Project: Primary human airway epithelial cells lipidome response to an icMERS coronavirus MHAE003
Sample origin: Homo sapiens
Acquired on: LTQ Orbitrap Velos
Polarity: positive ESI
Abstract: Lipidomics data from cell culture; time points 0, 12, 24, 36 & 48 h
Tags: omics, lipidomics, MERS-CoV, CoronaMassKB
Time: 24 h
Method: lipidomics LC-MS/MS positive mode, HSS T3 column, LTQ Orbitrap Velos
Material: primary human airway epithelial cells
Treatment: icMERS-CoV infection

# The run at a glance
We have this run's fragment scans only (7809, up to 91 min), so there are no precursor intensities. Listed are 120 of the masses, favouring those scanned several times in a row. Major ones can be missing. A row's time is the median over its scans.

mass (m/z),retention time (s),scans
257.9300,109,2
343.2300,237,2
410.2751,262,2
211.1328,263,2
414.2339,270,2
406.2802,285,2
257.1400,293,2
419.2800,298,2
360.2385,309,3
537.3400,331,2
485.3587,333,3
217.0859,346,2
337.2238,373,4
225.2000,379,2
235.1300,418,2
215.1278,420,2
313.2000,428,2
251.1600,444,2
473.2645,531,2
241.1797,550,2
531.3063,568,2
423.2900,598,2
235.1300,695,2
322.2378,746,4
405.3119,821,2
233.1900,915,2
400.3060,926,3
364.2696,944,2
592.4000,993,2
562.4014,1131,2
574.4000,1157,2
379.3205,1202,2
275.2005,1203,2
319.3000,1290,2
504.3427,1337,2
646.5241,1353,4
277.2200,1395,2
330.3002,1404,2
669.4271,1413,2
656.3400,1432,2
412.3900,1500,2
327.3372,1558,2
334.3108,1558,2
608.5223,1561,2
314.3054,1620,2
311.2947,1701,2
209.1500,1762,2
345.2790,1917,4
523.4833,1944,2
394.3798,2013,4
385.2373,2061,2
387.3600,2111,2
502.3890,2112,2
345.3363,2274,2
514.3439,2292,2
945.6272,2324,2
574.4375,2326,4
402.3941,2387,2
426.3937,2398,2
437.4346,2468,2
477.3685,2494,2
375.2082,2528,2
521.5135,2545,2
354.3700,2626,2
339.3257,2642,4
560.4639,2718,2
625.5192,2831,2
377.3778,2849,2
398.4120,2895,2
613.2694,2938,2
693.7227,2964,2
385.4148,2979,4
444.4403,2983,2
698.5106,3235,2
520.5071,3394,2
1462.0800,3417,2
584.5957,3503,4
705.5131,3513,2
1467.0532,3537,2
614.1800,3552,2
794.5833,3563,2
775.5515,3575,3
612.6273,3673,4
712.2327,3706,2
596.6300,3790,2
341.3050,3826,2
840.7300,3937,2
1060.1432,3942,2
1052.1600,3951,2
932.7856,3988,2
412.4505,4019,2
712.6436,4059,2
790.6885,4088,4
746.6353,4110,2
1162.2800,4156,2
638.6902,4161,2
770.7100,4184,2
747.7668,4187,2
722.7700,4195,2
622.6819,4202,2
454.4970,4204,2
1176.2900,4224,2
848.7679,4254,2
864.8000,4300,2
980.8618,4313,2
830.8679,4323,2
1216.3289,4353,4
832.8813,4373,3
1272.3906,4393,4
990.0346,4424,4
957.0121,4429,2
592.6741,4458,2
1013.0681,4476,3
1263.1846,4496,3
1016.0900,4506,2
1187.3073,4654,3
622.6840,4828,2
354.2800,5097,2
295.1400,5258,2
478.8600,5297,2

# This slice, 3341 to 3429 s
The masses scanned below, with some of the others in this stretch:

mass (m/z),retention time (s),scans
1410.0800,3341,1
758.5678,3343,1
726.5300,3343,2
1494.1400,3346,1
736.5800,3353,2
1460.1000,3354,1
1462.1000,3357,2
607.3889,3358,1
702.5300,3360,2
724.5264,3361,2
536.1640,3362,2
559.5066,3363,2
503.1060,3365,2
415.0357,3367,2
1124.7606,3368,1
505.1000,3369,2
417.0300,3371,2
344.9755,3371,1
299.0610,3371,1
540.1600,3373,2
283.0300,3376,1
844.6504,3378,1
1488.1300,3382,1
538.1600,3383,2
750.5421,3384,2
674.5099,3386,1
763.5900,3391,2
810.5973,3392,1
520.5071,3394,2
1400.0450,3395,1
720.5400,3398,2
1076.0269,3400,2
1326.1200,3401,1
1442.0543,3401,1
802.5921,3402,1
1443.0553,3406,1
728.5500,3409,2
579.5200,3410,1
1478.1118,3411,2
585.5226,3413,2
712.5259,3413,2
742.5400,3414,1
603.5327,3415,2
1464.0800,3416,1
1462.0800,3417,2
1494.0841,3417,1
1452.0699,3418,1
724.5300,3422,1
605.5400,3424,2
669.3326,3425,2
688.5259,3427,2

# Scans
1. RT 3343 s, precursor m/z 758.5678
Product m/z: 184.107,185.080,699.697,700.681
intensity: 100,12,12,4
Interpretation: Ion formula probably C42H81NO8P+. A better scan would help confirm this. Much of the strong signal is not assigned to this ion.

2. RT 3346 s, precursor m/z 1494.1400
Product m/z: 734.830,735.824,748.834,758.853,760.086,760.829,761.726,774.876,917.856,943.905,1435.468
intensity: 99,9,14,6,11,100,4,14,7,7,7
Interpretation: Ion formula probably C80H164N2NaO16P2+. Another ion of the same compound would help confirm this. Much of the strong signal is not assigned to this ion.

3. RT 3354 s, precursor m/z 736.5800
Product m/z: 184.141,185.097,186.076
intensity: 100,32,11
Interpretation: Ion formula probably C40H83NO8P+. A better scan would help confirm this. Much of the strong signal is not assigned to this ion.

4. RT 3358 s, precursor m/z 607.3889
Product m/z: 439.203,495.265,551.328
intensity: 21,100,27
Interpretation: C38H56O4P+; most likely C38H55O4P as [M+H]+. No structure assigned. Confidence 0.88. Class: Organic phosphoric acids and derivatives.
Assigned peaks:
439.203 C26H32O4P+
495.265 C30H40O4P+
551.328 C34H48O4P+
Structure candidates for C38H55O4P [M+H]+, most likely first:
CC(C)(C)c1ccc(OP(=O)(Oc2ccc(C(C)(C)C)cc2C(C)(C)C)Oc2ccc(C(C)(C)C)cc2C(C)(C)C)cc1 (in silico) 16%
(2-tert-butylphenyl) bis(2,4-ditert-butylphenyl) phosphate, CC(C)(C)c1ccc(OP(=O)(Oc2ccccc2C(C)(C)C)Oc2ccc(C(C)(C)C)cc2C(C)(C)C)c(C(C)(C)C)c1 4%
none of these 80%

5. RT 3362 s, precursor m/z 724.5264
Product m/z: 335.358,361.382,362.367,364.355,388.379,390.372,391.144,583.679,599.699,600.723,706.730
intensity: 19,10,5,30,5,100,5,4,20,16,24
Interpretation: A weak lead: PE 36:3, C41H76NO8P, [M+H-H2O]+. Confidence 0.51.
Assigned peaks:
361.382 C26H49+
364.355 C24H46NO+
388.379 C23H50NO3+
390.372 C26H48NO+

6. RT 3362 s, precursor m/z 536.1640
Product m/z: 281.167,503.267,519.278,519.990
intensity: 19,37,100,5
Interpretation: Reads as siloxane background ion. A better scan would help confirm this. Confidence 0.93.

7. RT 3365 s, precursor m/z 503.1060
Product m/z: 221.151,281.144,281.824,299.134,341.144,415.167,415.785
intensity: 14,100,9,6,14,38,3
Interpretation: Reads as siloxane background ion. A better scan would help confirm this. Confidence 0.93.

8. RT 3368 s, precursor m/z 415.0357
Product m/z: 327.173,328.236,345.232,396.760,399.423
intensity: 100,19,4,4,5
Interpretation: Reads as inorganic or metal-containing ion. A better scan would help confirm this. Confidence 0.78.

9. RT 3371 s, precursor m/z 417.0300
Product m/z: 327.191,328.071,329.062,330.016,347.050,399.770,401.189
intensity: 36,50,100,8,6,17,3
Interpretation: Reads as inorganic or metal-containing ion. A better scan would help confirm this. Confidence 0.75.

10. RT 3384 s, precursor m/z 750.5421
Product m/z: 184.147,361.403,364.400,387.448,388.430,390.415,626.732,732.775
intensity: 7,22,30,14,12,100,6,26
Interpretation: Ion formula probably C43H77NO7P+. Much of the strong signal is not assigned to this ion.

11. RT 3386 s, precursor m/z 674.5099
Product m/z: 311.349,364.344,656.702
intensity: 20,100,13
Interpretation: Ion formula probably C37H73NO7P+. A better scan would help confirm this. Much of the strong signal is not assigned to this ion.

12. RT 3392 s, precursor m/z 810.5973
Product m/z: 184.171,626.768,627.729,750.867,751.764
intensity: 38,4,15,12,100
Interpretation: Ion formula probably C46H85NO8P+. Much of the strong signal is not assigned to this ion.

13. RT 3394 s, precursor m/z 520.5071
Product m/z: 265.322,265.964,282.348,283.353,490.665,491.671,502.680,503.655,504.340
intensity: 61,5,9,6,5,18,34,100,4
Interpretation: Ion formula C34H66NO2+; adduct and structure open. A better scan would help confirm this. Much of the strong signal is not assigned to this ion.

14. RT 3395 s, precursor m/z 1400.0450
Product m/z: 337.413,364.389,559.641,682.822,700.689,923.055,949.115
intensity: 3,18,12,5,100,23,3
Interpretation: Ion formula probably C78H149N2O14P2+. Another ion of the same compound would help confirm this. Much of the strong signal is not assigned to this ion.

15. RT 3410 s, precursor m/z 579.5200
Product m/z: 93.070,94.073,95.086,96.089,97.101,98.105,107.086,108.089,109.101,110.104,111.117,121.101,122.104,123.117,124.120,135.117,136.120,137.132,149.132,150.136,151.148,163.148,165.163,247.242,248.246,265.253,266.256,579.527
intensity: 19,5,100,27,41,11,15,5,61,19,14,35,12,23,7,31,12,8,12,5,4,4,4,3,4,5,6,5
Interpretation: Low-mass fragments fit 149.132 C11H17+, 137.132 C10H17+, 135.117 C10H15+, 123.117 C9H15+, 121.101 C9H13+, 111.117 C8H15+, 109.101 C8H13+, 107.086 C8H11+, 97.101 C7H13+, 95.086 C7H11+, 93.070 C7H9+. Formula: undetermined. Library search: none.

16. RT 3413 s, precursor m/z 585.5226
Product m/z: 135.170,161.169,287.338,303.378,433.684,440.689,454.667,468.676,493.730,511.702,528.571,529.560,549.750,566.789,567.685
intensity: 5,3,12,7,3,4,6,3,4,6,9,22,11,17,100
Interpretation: Ion formula probably C39H69O3+. Another ion of the same compound would help confirm this. Much of the strong signal is not assigned to this ion.

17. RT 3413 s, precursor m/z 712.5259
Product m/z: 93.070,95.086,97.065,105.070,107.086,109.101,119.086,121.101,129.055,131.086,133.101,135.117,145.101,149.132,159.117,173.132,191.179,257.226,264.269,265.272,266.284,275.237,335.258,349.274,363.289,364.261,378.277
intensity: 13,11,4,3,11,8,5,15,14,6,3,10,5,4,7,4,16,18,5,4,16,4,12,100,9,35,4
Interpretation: Ion formula C40H75NO7P+; adduct and structure open. Confidence 0.99.
Assigned peaks:
93.070 C7H9+
95.086 C7H11+
97.065 C6H9O+
107.086 C8H11+
109.101 C8H13+
119.086 C9H11+
121.101 C9H13+
129.055 C6H9O3+
131.086 C10H11+
135.117 C10H15+
145.101 C11H13+
159.117 C12H15+
173.132 C13H17+
191.179 C14H23+
257.226 C19H29+
264.269 C18H34N+
266.284 C18H36N+
335.258 C21H35O3+
349.274 C22H37O3+
363.289 C23H39O3+
364.261 C18H39NO4P+

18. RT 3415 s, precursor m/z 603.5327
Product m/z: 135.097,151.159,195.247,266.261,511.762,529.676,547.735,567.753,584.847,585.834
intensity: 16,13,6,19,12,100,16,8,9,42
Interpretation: Ion formula C39H71O4+; adduct and structure open. A better scan would help confirm this.

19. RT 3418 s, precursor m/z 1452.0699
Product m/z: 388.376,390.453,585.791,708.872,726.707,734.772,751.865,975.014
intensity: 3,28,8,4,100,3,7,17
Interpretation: Ion formula probably C82H153N2O14P2+. Another ion of the same compound would help confirm this. Much of the strong signal is not assigned to this ion.

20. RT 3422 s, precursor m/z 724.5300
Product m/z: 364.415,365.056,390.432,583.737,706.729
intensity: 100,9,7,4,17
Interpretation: Ion formula probably C41H75NO7P+. A better scan would help confirm this. Much of the strong signal is not assigned to this ion.

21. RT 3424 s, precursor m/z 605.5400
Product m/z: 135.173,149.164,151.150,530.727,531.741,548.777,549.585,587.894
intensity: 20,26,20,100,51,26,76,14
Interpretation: Ion formula probably C39H71O4+. The selected precursor is its M+2 isotope peak.

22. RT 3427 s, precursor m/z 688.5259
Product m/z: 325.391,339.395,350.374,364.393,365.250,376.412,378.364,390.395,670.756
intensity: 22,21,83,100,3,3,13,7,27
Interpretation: Tentatively PE-NMe(16:0/16:0), CCCCCCCCCCCCCCCC(=O)OCC(COP(=O)(O)OCCNC)OC(=O)CCCCCCCCCCCCCCC or a related isomer (C38H76NO8P, [M+H-H2O]+). Much of the strong signal is not assigned to this ion.

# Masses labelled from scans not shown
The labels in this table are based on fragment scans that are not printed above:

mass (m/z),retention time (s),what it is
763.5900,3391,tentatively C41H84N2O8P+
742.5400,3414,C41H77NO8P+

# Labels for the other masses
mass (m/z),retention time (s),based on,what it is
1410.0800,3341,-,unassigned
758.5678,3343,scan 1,tentatively C42H81NO8P+ (the spectrum may be mixed)
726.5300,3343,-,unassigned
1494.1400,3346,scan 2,tentatively C80H164N2NaO16P2+ (the spectrum may be mixed)
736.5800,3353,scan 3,tentatively C40H83NO8P+ (the spectrum may be mixed)
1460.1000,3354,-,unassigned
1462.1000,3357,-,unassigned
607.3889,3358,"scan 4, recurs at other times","probably C38H55O4P [M+H]+ (perhaps background, or a peak's tail)"
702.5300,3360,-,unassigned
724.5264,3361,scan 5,"tentatively PE 36:3, C41H76NO8P [M+H-H2O]+"
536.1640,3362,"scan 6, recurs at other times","probably a siloxane background ion (perhaps background, or a peak's tail)"
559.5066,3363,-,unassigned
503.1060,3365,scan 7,probably a siloxane background ion
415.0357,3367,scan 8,probably an inorganic or metal-containing ion
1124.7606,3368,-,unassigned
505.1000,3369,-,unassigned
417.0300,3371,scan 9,probably an inorganic or metal-containing ion
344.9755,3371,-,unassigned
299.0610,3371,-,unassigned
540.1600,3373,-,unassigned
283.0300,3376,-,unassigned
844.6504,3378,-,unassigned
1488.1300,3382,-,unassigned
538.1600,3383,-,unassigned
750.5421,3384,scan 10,tentatively C43H77NO7P+ (the spectrum may be mixed)
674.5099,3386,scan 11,tentatively C37H73NO7P+ (the spectrum may be mixed)
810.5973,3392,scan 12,tentatively C46H85NO8P+ (the spectrum may be mixed)
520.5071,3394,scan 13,probably C34H66NO2+ (the spectrum may be mixed)
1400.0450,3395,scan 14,tentatively C78H149N2O14P2+ (the spectrum may be mixed)
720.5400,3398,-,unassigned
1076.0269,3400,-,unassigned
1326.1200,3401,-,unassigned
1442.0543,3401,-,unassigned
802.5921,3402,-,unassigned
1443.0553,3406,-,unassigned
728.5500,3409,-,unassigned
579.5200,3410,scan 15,unassigned
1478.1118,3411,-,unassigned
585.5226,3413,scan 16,tentatively C39H69O3+ (the spectrum may be mixed)
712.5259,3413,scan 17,C40H75NO7P+
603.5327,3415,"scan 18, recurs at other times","probably C39H71O4+ (perhaps background, or a peak's tail)"
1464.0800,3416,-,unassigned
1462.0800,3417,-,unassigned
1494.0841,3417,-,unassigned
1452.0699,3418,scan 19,tentatively C82H153N2O14P2+ (the spectrum may be mixed)
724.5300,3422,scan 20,tentatively C41H75NO7P+ (the spectrum may be mixed)
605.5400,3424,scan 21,perhaps an isotope peak of C39H71O4+
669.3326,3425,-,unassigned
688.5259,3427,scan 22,"tentatively PE-NMe(16:0/16:0) or an isomer, C38H76NO8P [M+H-H2O]+ (the spectrum may be mixed)"